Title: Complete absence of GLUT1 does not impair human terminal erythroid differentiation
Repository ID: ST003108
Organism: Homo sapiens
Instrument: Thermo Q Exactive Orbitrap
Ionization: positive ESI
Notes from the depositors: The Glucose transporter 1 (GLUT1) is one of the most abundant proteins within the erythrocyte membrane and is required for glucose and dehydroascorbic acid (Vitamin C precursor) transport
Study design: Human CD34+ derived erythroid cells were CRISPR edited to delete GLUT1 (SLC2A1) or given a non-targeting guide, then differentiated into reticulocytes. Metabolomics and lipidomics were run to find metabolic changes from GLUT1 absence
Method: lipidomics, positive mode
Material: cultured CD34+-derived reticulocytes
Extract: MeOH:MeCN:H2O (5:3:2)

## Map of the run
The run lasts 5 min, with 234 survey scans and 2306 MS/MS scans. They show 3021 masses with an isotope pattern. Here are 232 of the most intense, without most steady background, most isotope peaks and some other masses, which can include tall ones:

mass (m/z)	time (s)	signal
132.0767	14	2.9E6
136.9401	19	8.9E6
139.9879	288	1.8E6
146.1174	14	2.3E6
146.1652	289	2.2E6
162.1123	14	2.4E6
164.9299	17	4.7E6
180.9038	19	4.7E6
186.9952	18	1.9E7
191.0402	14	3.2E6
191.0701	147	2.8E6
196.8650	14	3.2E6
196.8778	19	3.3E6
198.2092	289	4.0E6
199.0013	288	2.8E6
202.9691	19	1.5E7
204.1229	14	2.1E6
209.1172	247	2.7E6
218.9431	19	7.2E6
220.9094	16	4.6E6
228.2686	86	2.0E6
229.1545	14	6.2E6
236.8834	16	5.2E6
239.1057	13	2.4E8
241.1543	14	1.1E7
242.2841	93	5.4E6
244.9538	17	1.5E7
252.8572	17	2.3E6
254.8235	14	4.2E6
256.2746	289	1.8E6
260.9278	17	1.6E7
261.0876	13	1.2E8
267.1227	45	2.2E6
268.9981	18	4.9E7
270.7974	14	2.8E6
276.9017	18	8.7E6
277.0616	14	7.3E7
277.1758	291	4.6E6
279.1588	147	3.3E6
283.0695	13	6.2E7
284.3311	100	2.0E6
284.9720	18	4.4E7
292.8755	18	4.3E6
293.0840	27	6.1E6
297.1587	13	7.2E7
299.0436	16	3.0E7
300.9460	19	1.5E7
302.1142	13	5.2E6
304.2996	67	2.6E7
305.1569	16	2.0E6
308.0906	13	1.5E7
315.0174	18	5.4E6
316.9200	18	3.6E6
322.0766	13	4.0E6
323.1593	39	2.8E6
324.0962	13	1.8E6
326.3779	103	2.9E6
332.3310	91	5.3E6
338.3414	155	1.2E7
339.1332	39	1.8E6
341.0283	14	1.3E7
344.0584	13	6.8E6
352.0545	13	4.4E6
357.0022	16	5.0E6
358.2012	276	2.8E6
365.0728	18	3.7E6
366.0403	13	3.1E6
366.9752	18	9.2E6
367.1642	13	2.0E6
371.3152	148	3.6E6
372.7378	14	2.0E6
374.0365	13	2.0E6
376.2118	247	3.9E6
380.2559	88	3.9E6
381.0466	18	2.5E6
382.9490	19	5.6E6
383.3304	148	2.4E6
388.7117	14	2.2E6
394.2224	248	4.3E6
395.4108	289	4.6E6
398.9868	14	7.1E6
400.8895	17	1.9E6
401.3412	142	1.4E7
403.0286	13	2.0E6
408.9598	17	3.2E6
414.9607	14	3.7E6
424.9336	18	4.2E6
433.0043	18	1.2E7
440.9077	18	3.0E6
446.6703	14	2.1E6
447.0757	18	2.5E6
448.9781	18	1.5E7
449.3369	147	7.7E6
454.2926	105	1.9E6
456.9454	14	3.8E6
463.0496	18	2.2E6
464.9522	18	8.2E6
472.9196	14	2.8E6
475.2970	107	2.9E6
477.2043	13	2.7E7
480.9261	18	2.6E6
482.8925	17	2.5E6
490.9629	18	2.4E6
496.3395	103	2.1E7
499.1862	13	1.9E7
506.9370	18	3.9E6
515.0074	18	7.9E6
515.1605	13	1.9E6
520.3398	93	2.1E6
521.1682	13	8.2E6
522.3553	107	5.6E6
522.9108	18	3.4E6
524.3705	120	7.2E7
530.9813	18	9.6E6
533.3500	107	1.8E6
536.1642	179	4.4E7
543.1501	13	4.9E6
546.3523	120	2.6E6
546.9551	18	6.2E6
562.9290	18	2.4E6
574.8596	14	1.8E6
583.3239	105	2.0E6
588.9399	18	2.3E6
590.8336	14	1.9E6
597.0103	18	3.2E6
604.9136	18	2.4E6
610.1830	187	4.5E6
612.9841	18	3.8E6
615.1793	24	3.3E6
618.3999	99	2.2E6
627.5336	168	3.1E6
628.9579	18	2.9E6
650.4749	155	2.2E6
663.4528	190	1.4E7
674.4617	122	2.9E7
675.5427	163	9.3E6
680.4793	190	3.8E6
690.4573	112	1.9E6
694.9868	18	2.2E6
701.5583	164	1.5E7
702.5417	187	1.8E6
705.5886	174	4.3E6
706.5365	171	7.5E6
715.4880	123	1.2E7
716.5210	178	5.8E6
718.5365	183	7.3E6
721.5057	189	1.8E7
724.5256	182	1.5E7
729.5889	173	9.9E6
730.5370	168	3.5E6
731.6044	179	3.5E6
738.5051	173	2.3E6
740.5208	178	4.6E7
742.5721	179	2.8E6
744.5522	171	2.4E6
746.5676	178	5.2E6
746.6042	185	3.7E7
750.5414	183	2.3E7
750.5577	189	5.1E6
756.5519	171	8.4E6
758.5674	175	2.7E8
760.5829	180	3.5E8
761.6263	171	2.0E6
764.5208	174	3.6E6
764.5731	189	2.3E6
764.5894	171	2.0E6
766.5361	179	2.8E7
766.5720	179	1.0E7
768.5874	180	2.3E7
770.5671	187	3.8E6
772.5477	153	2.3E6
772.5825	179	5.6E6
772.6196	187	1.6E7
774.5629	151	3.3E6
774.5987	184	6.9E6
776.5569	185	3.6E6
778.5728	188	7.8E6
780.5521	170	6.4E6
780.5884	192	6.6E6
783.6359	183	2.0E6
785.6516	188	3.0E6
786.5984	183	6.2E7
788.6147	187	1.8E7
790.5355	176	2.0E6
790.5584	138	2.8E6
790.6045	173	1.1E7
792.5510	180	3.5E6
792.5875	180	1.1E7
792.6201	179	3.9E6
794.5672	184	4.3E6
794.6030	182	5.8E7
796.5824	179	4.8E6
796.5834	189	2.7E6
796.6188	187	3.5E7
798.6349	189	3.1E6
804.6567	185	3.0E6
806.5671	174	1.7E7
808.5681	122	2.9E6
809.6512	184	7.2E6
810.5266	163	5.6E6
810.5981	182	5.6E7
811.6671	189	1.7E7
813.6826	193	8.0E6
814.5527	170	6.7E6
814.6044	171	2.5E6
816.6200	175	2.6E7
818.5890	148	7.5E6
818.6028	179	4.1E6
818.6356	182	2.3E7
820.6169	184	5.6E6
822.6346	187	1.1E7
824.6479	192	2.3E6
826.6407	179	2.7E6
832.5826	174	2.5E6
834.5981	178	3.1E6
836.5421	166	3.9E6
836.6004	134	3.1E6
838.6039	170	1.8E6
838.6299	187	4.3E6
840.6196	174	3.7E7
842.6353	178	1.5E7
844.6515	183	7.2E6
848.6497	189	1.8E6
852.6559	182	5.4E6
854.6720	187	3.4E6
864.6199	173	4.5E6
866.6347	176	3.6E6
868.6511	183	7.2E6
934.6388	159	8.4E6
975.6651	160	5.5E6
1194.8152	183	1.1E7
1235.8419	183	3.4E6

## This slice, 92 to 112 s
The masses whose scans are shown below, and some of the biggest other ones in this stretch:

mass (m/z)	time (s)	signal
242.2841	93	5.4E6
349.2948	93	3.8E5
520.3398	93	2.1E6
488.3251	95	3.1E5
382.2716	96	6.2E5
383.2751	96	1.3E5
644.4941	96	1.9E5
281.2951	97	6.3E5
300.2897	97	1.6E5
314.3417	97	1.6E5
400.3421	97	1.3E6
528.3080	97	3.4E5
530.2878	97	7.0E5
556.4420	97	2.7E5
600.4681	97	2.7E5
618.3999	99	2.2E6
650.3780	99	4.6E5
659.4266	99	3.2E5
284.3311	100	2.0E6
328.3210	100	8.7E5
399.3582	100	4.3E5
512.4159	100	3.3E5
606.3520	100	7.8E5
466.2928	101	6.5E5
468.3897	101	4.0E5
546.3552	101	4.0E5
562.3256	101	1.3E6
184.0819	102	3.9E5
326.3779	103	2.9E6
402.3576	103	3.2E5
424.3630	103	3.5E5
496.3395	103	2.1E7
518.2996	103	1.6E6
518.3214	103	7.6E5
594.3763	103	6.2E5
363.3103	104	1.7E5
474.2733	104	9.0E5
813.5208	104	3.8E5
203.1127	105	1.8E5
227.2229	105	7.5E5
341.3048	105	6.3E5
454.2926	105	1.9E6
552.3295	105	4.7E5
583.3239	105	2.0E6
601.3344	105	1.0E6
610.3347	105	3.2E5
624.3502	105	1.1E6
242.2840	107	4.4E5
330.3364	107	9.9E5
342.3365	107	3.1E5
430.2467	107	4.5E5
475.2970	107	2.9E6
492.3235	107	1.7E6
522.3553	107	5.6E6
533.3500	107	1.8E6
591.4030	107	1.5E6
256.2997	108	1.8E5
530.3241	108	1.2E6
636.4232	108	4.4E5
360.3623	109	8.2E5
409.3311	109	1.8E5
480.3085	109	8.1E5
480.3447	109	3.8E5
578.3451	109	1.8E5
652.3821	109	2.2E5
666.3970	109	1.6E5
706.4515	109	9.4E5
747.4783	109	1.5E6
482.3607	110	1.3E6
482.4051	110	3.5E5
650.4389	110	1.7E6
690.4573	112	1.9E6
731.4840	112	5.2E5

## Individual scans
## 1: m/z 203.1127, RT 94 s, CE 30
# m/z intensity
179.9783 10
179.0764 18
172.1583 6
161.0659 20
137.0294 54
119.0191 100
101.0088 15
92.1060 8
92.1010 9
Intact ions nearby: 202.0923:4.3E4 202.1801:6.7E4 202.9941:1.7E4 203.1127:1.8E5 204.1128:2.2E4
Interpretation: Reads as magnesium adduct ion (MgC8H19O4+).

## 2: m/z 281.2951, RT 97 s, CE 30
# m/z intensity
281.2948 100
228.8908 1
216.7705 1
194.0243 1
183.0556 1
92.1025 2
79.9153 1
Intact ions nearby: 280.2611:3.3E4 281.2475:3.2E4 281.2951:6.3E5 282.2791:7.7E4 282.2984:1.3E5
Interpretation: Ion formula probably C18H37N2+. This ion alone may not settle the call.

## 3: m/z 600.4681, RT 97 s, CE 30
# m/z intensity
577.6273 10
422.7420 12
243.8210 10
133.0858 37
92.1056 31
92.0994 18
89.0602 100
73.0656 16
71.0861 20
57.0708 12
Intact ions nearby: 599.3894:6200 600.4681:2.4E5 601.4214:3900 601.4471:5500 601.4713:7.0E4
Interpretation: Tentatively Polidocanol, CCCCCCCCCCCCOCCOCCOCCOCCOCCOCCOCCOCCOCCO or a related isomer (C30H62O10, [M+NH4]+).
Peak assignments:
57.0708 = C4H9+
71.0861 = C5H11+
73.0656 = C4H9O+
89.0602 = C4H9O2+
133.0858 = C6H13O3+

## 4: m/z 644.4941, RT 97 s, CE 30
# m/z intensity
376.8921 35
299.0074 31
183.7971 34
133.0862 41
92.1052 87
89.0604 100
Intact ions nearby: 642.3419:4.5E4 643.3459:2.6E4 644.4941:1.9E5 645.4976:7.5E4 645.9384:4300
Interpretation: Likely formula C32H66O11 ([M+NH4]+, ion C32H70NO11+).

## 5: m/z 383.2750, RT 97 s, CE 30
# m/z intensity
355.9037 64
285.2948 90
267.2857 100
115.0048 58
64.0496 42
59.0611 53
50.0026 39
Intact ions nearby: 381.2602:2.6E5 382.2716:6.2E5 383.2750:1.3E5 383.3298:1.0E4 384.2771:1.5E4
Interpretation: The ion is C18H41NO5P+. What was isolated is the M+1 isotope of that ion.

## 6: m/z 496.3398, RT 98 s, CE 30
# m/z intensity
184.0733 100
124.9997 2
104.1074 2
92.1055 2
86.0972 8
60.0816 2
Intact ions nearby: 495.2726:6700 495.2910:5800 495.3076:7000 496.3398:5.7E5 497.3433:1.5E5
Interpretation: Fragments are those of a lysophosphatidylcholine. Mass fits LPC 16:0, C24H50NO7P, as [M+H]+. The spectrum gives chain length, not branching or attachment site.
Peak assignments:
86.0972 = C5H12N+
184.0733 = C5H15NO4P+

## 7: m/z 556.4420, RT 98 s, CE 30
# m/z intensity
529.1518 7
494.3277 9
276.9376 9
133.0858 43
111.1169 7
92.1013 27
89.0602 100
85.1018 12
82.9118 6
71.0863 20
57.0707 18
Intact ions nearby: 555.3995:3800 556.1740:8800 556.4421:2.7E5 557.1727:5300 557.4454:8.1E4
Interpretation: Likely Octaethylene glycol monododecyl ether, CCCCCCCCCCCCOCCOCCOCCOCCOCCOCCOCCOCCO or a close isomer (C28H58O9, [M+NH4]+).
Peak assignments:
57.0707 = C4H9+
71.0863 = C5H11+
85.1018 = C6H13+
89.0602 = C4H9O2+
111.1169 = C8H15+
133.0858 = C6H13O3+

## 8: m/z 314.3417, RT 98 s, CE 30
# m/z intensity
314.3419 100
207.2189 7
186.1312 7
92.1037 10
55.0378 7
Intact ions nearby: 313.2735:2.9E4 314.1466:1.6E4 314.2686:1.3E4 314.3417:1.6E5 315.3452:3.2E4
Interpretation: The ion is C20H44NO+. This scan alone may not settle the call.

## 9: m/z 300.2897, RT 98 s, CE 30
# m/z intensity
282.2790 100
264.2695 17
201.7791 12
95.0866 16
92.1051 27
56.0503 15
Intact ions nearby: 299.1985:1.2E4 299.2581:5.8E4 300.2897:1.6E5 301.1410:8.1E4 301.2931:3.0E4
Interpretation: Likely formula C18H37NO2 ([M+H]+, ion C18H38NO2+).
Peak assignments:
56.0503 = C3H6N+
95.0866 = C7H11+
264.2695 = C18H34N+ loss of 2 H2O
282.2790 = C18H36NO+ loss of H2O

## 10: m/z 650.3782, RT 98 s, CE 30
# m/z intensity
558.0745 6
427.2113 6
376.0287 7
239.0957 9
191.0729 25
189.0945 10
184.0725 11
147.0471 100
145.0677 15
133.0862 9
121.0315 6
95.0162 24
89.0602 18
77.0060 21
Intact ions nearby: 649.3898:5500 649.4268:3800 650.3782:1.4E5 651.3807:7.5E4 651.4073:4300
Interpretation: Low-mass fragments fit 133.0862 C6H13O3+, 89.0602 C4H9O2+.

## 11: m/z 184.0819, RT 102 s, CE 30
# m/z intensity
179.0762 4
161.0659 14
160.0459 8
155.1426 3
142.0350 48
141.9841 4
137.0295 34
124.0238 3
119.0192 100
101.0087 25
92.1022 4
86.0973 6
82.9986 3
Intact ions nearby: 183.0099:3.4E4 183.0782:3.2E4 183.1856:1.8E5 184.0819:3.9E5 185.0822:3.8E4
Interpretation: Reads as magnesium adduct ion (MgC7H14NO3+).

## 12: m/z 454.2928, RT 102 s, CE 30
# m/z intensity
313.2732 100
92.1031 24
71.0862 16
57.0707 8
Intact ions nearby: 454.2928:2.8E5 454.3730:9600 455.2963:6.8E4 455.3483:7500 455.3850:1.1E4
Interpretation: The ion is C21H45NO7P+.

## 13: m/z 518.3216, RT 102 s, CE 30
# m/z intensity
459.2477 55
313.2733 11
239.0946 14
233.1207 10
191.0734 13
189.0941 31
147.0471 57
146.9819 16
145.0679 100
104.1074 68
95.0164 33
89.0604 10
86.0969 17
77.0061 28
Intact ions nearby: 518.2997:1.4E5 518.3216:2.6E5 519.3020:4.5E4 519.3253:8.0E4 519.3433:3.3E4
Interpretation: Appears at about the same time as scan 6, and the two masses fit one molecule, C24H50NO7P, as [M+H]+ there and [M+Na]+ here. The ion is then C24H50NNaO7P+.

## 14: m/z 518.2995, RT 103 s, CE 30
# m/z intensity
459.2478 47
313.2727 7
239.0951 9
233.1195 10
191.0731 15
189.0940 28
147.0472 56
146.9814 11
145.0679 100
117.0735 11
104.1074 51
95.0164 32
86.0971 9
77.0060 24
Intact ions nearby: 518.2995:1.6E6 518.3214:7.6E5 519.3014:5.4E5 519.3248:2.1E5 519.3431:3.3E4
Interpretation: Low-mass fragments fit 104.1074 C5H14NO+, 86.0971 C5H12N+.

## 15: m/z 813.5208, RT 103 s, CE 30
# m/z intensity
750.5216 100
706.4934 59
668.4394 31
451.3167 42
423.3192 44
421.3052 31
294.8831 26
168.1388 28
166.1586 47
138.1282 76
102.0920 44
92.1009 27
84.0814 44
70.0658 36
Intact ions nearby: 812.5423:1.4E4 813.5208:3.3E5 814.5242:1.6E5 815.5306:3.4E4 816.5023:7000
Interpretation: Low-mass fragments fit 168.1388 C10H18NO+, 138.1282 C9H16N+, 102.0920 C5H12NO+, 84.0814 C5H10N+, 70.0658 C4H8N+.

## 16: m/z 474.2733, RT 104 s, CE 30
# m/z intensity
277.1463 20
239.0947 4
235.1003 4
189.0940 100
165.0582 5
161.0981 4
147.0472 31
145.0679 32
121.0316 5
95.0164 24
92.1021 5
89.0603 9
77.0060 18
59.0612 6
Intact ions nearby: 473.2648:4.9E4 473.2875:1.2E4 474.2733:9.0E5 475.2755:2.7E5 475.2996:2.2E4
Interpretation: Low-mass fragments fit 89.0603 C4H9O2+, 59.0612 C2H7N2+.

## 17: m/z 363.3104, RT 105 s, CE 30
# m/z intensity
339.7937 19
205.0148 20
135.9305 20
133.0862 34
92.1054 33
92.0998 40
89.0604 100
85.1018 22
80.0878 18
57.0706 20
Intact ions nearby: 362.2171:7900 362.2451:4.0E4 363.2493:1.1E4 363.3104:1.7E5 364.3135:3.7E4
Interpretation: Tentatively 3,6,9,12-Tetraoxatetracosan-1-ol, CCCCCCCCCCCCOCCOCCOCCOCCO or a related isomer (C20H42O5, [M+H]+).
Peak assignments:
57.0706 = C4H9+
85.1018 = C6H13+

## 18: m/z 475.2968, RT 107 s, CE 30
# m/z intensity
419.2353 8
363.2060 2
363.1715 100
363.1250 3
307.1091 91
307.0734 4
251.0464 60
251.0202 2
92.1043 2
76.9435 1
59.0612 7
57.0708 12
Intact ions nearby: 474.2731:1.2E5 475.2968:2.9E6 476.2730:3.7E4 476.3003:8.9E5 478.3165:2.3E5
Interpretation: Tentatively bis(2,4-ditert-butylphenyl) hydrogen phosphate, CC(C)(C)c1ccc(OP(=O)(O)Oc2ccc(C(C)(C)C)cc2C(C)(C)C)c(C(C)(C)C)c1 (C28H43O4P, [M+H]+).
Ranked candidates for C28H43O4P [M+H]+:
bis(2,4-ditert-butylphenyl) hydrogen phosphate, CC(C)(C)c1ccc(OP(=O)(O)Oc2ccc(C(C)(C)C)cc2C(C)(C)C)c(C(C)(C)C)c1 (0.59)
none of these (0.41)
Peak assignments:
57.0708 = C4H9+
251.0464 = C12H12O4P+
307.1091 = C16H20O4P+ loss of C12H24
363.1715 = C20H28O4P+ loss of C8H16
419.2353 = C24H36O4P+ loss of C4H8

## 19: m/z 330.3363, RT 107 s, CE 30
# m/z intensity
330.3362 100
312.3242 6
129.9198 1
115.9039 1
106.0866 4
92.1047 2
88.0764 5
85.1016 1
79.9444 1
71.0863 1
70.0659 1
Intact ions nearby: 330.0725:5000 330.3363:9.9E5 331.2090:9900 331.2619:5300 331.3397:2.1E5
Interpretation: The ion is C20H44NO2+.
Peak assignments:
71.0863 = C5H11+
85.1016 = C6H13+
330.3362 = precursor

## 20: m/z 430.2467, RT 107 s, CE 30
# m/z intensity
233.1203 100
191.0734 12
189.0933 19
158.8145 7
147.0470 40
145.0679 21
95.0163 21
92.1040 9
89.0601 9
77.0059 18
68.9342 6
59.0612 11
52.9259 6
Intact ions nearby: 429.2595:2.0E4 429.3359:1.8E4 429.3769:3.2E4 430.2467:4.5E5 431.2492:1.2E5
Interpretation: Low-mass fragments fit 89.0601 C4H9O2+, 59.0612 C2H7N2+.

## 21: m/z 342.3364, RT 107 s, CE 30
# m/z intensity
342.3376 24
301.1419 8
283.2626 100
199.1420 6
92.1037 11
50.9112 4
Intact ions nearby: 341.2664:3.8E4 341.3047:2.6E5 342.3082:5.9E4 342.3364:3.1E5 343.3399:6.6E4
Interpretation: The ion is C21H44NO2+.

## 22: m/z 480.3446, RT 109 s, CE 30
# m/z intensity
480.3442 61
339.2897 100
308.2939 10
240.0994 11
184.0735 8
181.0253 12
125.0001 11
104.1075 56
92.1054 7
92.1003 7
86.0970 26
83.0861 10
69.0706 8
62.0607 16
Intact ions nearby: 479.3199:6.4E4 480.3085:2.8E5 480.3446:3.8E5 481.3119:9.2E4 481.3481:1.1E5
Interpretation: Likely formula C24H50NO6P ([M+H]+, ion C24H51NO6P+).
Peak assignments:
62.0607 = C2H8NO+
69.0706 = C5H9+
83.0861 = C6H11+
86.0970 = C5H12N+
104.1075 = C5H14NO+
125.0001 = C2H6O4P+
184.0735 = C5H15NO4P+
240.0994 = C8H19NO5P+
339.2897 = C21H39O3+
480.3442 = precursor

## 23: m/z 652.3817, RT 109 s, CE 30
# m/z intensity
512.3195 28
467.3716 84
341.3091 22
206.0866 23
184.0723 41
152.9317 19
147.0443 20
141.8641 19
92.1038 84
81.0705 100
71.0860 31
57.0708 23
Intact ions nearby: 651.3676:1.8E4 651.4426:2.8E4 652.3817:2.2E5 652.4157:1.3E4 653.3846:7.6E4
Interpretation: A weak lead: PS 25:1;O, C31H58NO11P, [M+H]+.

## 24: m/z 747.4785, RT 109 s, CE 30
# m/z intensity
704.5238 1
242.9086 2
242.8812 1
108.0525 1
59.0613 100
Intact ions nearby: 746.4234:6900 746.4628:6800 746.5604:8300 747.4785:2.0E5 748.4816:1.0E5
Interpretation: Low-mass fragments fit 59.0613 C2H7N2+. Formula candidates: C41H67N2O10+ 0.13.

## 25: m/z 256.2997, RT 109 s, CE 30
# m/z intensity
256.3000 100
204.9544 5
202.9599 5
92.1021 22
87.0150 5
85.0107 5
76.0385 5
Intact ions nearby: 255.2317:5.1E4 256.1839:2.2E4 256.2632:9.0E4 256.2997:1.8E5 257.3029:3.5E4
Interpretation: Ion formula probably C17H38N+.

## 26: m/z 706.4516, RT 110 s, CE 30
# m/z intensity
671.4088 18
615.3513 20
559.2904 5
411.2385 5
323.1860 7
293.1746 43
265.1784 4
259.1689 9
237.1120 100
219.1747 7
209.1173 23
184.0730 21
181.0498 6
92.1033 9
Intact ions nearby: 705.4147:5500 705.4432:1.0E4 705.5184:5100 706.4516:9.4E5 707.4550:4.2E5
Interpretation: Ion formula probably C39H64NO10+.
Peak assignments:
181.0498 = C9H9O4+
209.1173 = C12H17O3+
219.1747 = C15H23O+
237.1120 = C13H17O4+
259.1689 = C17H23O2+
293.1746 = C17H25O4+
323.1860 = C18H27O5+
411.2385 = C22H35O7+

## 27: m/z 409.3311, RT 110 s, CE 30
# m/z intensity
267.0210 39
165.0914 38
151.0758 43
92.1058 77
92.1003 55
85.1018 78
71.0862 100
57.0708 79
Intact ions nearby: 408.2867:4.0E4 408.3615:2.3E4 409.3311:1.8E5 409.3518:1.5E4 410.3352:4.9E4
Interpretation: Ion formula probably C25H45O4+.
Peak assignments:
57.0708 = C4H9+
71.0862 = C5H11+
85.1018 = C6H13+
151.0758 = C9H11O2+
165.0914 = C10H13O2+

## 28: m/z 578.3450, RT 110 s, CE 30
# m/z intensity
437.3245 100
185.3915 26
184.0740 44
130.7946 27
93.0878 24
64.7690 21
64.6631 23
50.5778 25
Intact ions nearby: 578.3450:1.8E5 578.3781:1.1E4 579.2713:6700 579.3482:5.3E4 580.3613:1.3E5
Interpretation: Ion formula probably C28H53NO9P+. Much of the strong signal is not assigned to this ion.

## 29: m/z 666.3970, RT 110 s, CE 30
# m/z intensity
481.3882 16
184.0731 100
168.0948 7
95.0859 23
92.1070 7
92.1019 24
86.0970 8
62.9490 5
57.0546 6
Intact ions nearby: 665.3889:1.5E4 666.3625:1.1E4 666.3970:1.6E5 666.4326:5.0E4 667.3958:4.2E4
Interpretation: Formula candidates: C32H61NO11P+ 0.67. Top candidate: [M+H]+ of C32H60NO11P. Under C32H61NO11P+: assigned product ions: 481.3882 C29H53O5+, 184.0731 C5H15NO4P+, 95.0859 C7H11+, 86.0970 C5H12N+.

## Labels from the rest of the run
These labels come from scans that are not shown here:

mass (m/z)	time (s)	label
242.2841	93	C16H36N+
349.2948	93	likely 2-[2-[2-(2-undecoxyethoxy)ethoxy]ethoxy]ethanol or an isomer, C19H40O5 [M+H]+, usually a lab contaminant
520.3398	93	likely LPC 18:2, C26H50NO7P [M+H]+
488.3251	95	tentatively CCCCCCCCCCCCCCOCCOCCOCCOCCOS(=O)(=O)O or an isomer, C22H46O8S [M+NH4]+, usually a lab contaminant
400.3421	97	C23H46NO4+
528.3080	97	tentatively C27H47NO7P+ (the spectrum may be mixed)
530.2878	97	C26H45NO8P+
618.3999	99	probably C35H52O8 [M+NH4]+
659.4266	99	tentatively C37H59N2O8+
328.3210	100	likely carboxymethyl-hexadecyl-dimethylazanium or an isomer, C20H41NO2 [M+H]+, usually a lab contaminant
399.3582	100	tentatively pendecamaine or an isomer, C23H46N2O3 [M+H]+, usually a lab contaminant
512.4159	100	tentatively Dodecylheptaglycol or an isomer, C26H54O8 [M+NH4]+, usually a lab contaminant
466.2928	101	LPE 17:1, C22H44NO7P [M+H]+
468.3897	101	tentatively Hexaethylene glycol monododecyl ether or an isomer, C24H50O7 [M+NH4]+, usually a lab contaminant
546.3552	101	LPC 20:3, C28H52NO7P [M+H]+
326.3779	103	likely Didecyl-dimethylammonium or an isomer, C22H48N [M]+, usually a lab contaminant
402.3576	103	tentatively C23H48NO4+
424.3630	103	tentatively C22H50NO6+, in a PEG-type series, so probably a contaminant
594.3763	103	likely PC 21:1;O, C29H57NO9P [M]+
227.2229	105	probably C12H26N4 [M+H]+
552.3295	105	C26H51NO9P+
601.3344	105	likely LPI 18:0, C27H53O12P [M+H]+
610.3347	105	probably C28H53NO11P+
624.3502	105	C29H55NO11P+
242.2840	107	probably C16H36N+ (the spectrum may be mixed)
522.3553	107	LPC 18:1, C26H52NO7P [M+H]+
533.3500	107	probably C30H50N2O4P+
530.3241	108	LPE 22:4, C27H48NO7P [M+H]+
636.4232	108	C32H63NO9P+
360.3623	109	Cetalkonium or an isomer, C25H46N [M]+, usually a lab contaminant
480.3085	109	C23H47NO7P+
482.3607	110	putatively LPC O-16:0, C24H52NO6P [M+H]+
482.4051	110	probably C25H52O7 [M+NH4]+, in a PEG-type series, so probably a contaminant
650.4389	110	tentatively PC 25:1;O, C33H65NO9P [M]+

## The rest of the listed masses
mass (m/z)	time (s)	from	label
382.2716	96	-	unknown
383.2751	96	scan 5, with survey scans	probably an isotope peak of 382.2716
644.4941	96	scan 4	probably C32H66O11 [M+NH4]+, in a PEG-type series, so probably a contaminant
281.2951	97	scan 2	tentatively C18H37N2+
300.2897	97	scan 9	probably C18H37NO2 [M+H]+
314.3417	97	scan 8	probably C20H44NO+
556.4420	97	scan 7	likely Octaethylene glycol monododecyl ether or an isomer, C28H58O9 [M+NH4]+, usually a lab contaminant
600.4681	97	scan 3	tentatively Polidocanol or an isomer, C30H62O10 [M+NH4]+, usually a lab contaminant
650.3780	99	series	likely a PEG-type polymer or detergent, one of a series with steps of C2H4O
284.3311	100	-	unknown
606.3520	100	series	likely a PEG-type polymer or detergent, one of a series with steps of C2H4O
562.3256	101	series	likely a PEG-type polymer or detergent, one of a series with steps of C2H4O
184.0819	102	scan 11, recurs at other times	probably a magnesium adduct ion (perhaps background, or a peak's tail)
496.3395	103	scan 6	LPC 16:0, C24H50NO7P [M+H]+
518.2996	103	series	likely a PEG-type polymer or detergent, one of a series with steps of C2H4O
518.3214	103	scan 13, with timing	probably [M+Na]+ of the molecule that gives 496.3395 (LPC 16:0)
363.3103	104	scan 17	tentatively 3,6,9,12-Tetraoxatetracosan-1-ol or an isomer, C20H42O5 [M+H]+, usually a lab contaminant
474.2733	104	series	likely a PEG-type polymer or detergent, one of a series with steps of C2H4O
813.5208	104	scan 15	unknown
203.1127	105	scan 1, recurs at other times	probably a magnesium adduct ion (perhaps background, or a peak's tail)
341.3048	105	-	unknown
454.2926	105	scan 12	probably C21H45NO7P+
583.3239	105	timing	probably [M+H-H2O]+ of the molecule that gives 601.3344 (likely LPI 18:0)
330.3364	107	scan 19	C20H44NO2+
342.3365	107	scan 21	probably C21H44NO2+
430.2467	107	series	likely a PEG-type polymer or detergent, one of a series with steps of C2H4O
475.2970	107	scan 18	tentatively bis(2,4-ditert-butylphenyl) hydrogen phosphate, C28H43O4P [M+H]+, usually a lab contaminant
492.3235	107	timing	probably [M+NH4]+ of the molecule that gives 475.2970 (C28H43O4P), usually a lab contaminant
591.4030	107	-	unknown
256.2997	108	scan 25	tentatively C17H38N+
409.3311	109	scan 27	tentatively C25H45O4+
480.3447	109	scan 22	probably C24H50NO6P [M+H]+
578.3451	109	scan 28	tentatively C28H53NO9P+ (the spectrum may be mixed)
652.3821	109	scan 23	tentatively PS 25:1;O, C31H58NO11P [M+H]+
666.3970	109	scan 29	unknown
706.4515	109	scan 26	tentatively C39H64NO10+
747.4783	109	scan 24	unknown
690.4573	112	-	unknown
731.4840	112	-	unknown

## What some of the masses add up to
- At 103 s, 2 masses probably come from one molecule, LPC 16:0 (C24H50NO7P): 496.3395 [M+H]+ and 518.3214 [M+Na]+.
- At 105 s, 2 masses probably come from one molecule, likely LPI 18:0 (C27H53O12P): 601.3344 [M+H]+ and 583.3239 [M+H-H2O]+.
- At 107 s, 2 masses probably come from one molecule, tentatively bis(2,4-ditert-butylphenyl) hydrogen phosphate (C28H43O4P), usually a lab contaminant: 475.2970 [M+H]+ and 492.3235 [M+NH4]+.